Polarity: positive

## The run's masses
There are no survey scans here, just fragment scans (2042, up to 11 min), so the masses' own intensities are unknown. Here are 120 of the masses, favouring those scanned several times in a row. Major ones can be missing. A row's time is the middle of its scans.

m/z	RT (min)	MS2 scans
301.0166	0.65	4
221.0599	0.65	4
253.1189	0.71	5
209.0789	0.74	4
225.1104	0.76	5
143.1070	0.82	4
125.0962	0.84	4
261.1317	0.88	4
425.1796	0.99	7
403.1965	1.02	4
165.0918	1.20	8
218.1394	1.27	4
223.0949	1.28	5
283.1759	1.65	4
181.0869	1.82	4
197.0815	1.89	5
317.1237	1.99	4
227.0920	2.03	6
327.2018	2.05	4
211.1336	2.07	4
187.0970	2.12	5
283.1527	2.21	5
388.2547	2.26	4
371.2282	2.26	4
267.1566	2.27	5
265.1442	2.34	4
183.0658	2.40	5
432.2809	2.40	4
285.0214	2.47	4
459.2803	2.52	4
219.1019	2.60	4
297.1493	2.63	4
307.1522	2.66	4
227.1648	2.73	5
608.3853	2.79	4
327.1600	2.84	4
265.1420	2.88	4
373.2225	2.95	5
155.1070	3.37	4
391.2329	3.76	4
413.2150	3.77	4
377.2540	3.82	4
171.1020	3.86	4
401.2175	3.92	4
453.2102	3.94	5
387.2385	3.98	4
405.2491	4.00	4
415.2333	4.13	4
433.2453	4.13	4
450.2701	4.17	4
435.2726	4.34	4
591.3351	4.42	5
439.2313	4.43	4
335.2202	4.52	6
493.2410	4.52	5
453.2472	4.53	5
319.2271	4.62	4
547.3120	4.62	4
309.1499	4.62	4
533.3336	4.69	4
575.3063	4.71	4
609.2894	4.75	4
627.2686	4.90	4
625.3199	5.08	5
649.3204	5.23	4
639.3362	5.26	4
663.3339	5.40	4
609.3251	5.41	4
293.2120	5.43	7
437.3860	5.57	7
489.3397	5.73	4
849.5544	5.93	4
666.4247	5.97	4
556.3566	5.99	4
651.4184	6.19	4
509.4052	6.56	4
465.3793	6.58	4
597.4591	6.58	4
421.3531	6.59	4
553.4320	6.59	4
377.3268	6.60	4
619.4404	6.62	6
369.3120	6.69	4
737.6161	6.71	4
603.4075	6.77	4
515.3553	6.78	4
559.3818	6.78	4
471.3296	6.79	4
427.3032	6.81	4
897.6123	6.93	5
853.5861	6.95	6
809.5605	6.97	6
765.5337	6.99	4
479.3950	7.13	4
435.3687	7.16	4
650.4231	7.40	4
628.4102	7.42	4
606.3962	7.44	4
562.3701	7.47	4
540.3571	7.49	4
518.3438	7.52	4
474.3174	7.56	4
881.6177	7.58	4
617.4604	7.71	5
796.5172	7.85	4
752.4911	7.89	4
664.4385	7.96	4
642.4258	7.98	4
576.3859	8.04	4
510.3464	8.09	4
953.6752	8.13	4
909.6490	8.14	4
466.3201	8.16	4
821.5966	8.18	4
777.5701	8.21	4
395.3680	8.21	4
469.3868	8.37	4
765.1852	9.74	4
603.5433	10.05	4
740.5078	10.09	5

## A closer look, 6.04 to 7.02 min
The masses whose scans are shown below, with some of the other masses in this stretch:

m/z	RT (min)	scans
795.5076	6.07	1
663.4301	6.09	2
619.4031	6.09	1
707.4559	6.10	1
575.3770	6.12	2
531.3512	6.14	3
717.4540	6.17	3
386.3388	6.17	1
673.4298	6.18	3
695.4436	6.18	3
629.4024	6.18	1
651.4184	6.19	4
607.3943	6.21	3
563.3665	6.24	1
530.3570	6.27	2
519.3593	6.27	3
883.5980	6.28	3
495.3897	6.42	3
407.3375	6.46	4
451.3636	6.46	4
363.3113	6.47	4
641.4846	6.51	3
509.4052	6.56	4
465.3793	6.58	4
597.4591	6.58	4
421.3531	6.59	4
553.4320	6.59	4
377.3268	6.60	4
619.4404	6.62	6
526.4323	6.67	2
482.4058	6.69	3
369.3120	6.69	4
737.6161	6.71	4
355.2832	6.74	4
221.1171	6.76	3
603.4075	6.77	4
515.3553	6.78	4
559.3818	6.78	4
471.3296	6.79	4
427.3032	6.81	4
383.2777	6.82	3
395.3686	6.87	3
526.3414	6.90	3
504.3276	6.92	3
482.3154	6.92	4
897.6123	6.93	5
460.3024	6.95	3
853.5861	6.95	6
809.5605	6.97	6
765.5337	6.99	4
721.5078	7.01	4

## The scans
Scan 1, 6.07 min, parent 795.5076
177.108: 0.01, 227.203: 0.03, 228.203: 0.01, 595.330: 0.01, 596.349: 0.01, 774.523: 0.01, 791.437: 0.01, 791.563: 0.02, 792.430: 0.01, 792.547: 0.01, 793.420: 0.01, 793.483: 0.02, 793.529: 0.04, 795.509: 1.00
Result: Ion formula probably C38H76NaO15+. Another ion of the same compound would help confirm this.

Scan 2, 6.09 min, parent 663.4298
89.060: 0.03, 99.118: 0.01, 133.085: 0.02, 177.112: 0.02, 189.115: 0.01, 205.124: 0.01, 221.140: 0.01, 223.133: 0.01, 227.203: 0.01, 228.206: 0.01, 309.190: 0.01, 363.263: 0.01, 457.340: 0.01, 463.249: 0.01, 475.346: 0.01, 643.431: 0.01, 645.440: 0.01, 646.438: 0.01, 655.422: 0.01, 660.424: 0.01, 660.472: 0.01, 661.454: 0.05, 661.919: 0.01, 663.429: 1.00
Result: Ion formula C32H64NaO12+; adduct and structure open. Another ion of the same compound would help confirm this.

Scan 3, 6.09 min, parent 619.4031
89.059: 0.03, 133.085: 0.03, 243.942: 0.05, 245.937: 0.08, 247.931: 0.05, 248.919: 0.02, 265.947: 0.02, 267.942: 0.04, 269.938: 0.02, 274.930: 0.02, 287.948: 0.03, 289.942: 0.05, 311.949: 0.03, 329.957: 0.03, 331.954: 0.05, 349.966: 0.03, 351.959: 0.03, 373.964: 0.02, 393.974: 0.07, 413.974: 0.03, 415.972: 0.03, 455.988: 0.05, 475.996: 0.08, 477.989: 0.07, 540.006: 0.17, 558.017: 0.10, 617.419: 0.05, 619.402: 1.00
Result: Ion formula probably C30H60NaO11+. This scan alone may not settle the call.

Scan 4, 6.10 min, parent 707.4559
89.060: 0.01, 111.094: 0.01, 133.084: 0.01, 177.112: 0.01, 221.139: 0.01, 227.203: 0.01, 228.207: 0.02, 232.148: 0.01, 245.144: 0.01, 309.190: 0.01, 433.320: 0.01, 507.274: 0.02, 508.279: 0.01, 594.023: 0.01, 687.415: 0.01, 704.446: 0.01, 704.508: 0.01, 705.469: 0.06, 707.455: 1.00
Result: Ion formula probably C34H68NaO13+. This scan alone may not settle the call.

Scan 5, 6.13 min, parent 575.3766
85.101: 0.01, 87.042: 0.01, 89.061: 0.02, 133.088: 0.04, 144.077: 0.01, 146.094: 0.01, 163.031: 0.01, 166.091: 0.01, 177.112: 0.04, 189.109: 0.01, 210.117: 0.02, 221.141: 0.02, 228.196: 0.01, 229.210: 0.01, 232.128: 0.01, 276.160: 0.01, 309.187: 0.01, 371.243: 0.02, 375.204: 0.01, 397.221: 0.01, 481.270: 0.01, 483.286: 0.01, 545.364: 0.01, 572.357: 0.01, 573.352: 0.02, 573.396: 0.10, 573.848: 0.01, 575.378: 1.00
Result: Ion formula probably C28H56NaO10+. This scan alone may not settle the call.

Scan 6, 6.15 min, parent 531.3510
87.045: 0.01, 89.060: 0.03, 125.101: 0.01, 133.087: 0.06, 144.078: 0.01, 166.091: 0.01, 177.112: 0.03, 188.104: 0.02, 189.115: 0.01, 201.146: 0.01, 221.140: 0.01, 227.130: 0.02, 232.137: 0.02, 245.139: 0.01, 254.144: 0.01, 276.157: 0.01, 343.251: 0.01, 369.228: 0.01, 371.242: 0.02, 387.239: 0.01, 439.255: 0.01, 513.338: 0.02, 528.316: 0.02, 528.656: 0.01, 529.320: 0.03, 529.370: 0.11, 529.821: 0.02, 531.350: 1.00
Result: Ion formula probably C26H52NaO9+. Another ion of the same compound would help confirm this.

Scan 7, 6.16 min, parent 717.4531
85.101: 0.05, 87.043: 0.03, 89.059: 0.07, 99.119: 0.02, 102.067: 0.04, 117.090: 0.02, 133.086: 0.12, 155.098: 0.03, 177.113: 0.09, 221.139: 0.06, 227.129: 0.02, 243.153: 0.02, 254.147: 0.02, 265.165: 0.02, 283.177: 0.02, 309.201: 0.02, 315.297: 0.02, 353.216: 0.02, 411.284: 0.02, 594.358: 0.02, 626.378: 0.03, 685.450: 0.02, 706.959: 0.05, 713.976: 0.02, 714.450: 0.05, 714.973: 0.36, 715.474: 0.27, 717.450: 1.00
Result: Low-mass fragments fit 133.086 C6H13O3+, 102.067 C3H8N3O+, 85.101 C6H13+. Often a marker: 133.086 (polyethylene glycol unit); isomers are possible.

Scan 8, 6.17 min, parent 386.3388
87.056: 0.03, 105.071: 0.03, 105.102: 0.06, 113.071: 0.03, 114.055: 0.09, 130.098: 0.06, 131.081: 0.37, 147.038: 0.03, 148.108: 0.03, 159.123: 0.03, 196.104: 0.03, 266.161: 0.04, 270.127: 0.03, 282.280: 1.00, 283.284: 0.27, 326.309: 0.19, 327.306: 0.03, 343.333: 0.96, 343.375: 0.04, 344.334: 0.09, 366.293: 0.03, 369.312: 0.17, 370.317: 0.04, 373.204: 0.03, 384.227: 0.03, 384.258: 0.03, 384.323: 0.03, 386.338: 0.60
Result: Mass differences fit NH3 to 369.312, HNCO to 343.333. Low-mass fragments fit 114.055 C5H8NO2+, 105.102 C4H13N2O+.

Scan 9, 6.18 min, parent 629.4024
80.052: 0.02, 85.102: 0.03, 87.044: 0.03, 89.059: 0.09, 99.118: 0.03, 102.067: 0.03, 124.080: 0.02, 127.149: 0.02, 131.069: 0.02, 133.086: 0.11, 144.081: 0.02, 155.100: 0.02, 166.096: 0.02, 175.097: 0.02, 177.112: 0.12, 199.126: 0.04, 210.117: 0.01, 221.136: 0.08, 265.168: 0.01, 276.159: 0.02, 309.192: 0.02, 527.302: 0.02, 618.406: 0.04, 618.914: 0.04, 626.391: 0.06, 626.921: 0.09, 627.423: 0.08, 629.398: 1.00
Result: Low-mass fragments fit 144.081 C10H10N+, 127.149 C9H19+, 99.118 C7H15+, 89.059 C4H9O2+, 87.044 C4H7O2+, 85.102 C6H13+. Often a marker: 89.059 (polyethylene glycol unit); isomers are possible.

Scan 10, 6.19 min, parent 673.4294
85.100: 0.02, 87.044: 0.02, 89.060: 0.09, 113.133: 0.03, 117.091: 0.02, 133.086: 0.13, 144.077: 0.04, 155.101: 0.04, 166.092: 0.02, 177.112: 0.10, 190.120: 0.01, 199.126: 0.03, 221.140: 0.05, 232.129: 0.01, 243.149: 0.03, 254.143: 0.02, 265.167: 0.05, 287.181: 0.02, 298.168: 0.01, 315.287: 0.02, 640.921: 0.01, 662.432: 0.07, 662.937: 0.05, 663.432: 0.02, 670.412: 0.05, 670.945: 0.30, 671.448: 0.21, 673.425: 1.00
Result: Low-mass fragments fit 144.077 C5H10N3O2+, 113.133 C8H17+, 89.060 C4H9O2+, 87.044 C4H7O2+. Often a marker: 89.060 (polyethylene glycol unit); isomers are possible.

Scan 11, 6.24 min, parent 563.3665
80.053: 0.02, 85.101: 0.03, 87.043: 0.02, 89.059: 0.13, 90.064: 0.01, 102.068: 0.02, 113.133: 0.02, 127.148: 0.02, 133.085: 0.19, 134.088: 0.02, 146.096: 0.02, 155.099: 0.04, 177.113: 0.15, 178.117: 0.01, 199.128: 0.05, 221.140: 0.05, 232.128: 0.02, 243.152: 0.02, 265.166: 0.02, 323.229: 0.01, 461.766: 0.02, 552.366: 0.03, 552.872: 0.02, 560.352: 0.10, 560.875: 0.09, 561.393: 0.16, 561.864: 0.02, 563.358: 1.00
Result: Low-mass fragments fit 146.096 C10H12N+, 127.148 C9H19+, 113.133 C8H17+, 85.101 C6H13+.

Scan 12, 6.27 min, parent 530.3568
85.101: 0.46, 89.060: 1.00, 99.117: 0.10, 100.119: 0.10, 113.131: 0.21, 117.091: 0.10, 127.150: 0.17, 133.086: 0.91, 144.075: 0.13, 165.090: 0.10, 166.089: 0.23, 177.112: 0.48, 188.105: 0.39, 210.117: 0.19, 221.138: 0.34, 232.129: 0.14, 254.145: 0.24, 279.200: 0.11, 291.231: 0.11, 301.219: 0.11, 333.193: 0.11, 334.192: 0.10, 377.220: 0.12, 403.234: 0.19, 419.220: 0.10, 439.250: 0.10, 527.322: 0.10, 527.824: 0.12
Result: Low-mass fragments fit 99.117 C7H15+, 89.060 C4H9O2+, 85.101 C6H13+. Often a marker: 89.060 (polyethylene glycol unit); isomers are possible.

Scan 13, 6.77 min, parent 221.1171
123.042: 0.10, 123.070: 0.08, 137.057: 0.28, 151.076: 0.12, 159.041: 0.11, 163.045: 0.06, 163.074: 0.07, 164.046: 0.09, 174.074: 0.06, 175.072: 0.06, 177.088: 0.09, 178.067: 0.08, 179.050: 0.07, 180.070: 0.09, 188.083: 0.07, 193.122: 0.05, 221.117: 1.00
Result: Ion formula C13H17O3+; adduct and structure open. This scan alone may not settle the call.

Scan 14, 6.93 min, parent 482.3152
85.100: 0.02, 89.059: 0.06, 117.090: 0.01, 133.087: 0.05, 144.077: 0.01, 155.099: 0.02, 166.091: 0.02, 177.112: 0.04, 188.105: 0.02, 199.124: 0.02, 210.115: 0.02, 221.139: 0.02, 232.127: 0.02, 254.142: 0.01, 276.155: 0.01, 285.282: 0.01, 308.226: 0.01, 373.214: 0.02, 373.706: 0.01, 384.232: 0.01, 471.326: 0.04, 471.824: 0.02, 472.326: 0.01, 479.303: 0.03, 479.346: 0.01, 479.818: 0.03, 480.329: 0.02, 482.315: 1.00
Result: Low-mass fragments fit 144.077 C5H10N3O2+, 133.087 C6H13O3+, 89.059 C4H9O2+. Often a marker: 133.087 (polyethylene glycol unit), 89.059 (polyethylene glycol unit); isomers are possible.

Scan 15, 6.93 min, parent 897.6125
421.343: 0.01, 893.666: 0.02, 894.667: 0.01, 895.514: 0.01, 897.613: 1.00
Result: Ion formula probably C44H90NaO16+. Another ion of the same compound would help confirm this.

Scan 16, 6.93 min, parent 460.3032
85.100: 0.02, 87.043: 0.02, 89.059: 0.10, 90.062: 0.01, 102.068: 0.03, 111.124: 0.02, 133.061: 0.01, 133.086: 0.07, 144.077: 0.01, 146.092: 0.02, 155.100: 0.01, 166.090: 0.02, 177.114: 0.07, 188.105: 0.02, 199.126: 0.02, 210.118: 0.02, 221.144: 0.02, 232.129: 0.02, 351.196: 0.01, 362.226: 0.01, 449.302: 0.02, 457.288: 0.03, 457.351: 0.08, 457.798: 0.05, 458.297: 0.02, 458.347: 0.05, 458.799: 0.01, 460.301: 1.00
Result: Low-mass fragments fit 146.092 C5H12N3O2+, 144.077 C5H10N3O2+.

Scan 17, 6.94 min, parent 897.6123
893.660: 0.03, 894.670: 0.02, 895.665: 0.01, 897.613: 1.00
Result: Ion formula probably C44H90NaO16+. Another ion of the same compound would help confirm this.

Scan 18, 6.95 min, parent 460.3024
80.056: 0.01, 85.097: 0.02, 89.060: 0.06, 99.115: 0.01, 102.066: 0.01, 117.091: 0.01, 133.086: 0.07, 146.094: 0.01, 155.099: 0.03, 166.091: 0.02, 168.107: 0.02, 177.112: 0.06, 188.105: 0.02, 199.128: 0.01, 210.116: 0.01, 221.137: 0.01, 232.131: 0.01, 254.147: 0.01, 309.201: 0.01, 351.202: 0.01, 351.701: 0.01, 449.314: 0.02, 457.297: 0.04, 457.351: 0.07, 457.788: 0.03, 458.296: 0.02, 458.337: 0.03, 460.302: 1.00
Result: Low-mass fragments fit 117.091 C6H13O2+, 102.066 C3H8N3O+, 89.060 C4H9O2+. Often a marker: 89.060 (polyethylene glycol unit); isomers are possible.

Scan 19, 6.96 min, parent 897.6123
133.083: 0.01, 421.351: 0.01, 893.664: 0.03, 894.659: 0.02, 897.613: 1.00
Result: Ion formula probably C44H90NaO16+. Another ion of the same compound would help confirm this.

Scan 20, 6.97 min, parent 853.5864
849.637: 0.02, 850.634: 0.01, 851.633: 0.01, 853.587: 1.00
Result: Ion formula probably C42H86NaO15+. Another ion of the same compound would help confirm this.

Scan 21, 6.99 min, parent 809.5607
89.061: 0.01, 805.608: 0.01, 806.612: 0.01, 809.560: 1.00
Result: Ion formula probably C40H82NaO14+. Another ion of the same compound would help confirm this.

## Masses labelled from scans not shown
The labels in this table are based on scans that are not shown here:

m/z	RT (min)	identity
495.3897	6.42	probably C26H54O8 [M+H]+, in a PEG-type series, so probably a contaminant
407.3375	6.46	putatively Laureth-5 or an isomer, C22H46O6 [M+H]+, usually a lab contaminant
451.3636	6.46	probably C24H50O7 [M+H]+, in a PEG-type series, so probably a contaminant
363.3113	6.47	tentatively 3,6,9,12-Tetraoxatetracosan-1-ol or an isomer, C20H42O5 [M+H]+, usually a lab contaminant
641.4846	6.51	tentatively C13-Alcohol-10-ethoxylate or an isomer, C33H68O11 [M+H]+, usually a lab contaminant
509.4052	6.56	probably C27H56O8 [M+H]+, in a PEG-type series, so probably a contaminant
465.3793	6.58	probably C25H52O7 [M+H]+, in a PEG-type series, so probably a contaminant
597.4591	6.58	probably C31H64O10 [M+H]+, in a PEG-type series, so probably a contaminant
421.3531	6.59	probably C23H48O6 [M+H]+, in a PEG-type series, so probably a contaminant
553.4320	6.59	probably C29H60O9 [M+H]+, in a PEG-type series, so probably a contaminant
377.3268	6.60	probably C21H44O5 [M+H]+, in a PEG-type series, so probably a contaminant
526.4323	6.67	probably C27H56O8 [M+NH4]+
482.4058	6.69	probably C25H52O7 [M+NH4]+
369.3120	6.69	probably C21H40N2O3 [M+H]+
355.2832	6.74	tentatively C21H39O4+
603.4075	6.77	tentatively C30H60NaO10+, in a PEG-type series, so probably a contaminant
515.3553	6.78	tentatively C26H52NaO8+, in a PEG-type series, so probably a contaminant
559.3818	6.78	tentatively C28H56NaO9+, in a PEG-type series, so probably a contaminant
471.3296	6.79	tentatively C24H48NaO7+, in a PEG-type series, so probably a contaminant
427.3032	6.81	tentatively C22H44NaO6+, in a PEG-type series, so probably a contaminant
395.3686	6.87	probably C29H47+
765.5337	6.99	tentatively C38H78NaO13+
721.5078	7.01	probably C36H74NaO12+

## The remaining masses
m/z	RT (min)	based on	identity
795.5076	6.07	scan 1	tentatively C38H76NaO15+
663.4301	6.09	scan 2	probably C32H64NaO12+, in a PEG-type series, so probably a contaminant
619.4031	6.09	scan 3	tentatively C30H60NaO11+, in a PEG-type series, so probably a contaminant
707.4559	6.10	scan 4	tentatively C34H68NaO13+, in a PEG-type series, so probably a contaminant
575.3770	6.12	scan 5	tentatively C28H56NaO10+, in a PEG-type series, so probably a contaminant
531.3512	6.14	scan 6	tentatively C26H52NaO9+, in a PEG-type series, so probably a contaminant
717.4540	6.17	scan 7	unknown
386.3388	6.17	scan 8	unknown
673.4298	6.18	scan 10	unknown
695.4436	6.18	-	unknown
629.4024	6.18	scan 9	unknown
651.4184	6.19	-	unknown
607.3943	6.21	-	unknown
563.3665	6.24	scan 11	unknown
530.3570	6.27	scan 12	unknown
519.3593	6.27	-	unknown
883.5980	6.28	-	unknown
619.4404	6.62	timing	probably [M+Na]+ of the molecule that gives 597.4591 (C31H64O10), in a PEG-type series, so probably a contaminant
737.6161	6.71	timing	probably [2M+H]+ of the molecule that gives 369.3120 (C21H40N2O3)
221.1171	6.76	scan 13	probably C13H17O3+
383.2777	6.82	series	likely an ethoxylated polymer, one of a series with steps of C2H4O
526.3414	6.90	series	likely an ethoxylated polymer, one of a series with steps of C2H4O
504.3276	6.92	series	likely an ethoxylated polymer, one of a series with steps of C2H4O
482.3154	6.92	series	likely an ethoxylated polymer, one of a series with steps of C2H4O
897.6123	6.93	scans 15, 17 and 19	tentatively C44H90NaO16+
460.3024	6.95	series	likely an ethoxylated polymer, one of a series with steps of C2H4O
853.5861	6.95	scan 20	tentatively C42H86NaO15+
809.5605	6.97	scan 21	tentatively C40H82NaO14+

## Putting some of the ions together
- At 6.58 min, 2 masses probably come from one molecule, C31H64O10, in a PEG-type series, so probably a contaminant: 597.4591 [M+H]+ and 619.4404 [M+Na]+.
- At 6.69 min, 2 masses probably come from one molecule, C21H40N2O3: 369.3120 [M+H]+ and 737.6161 [2M+H]+.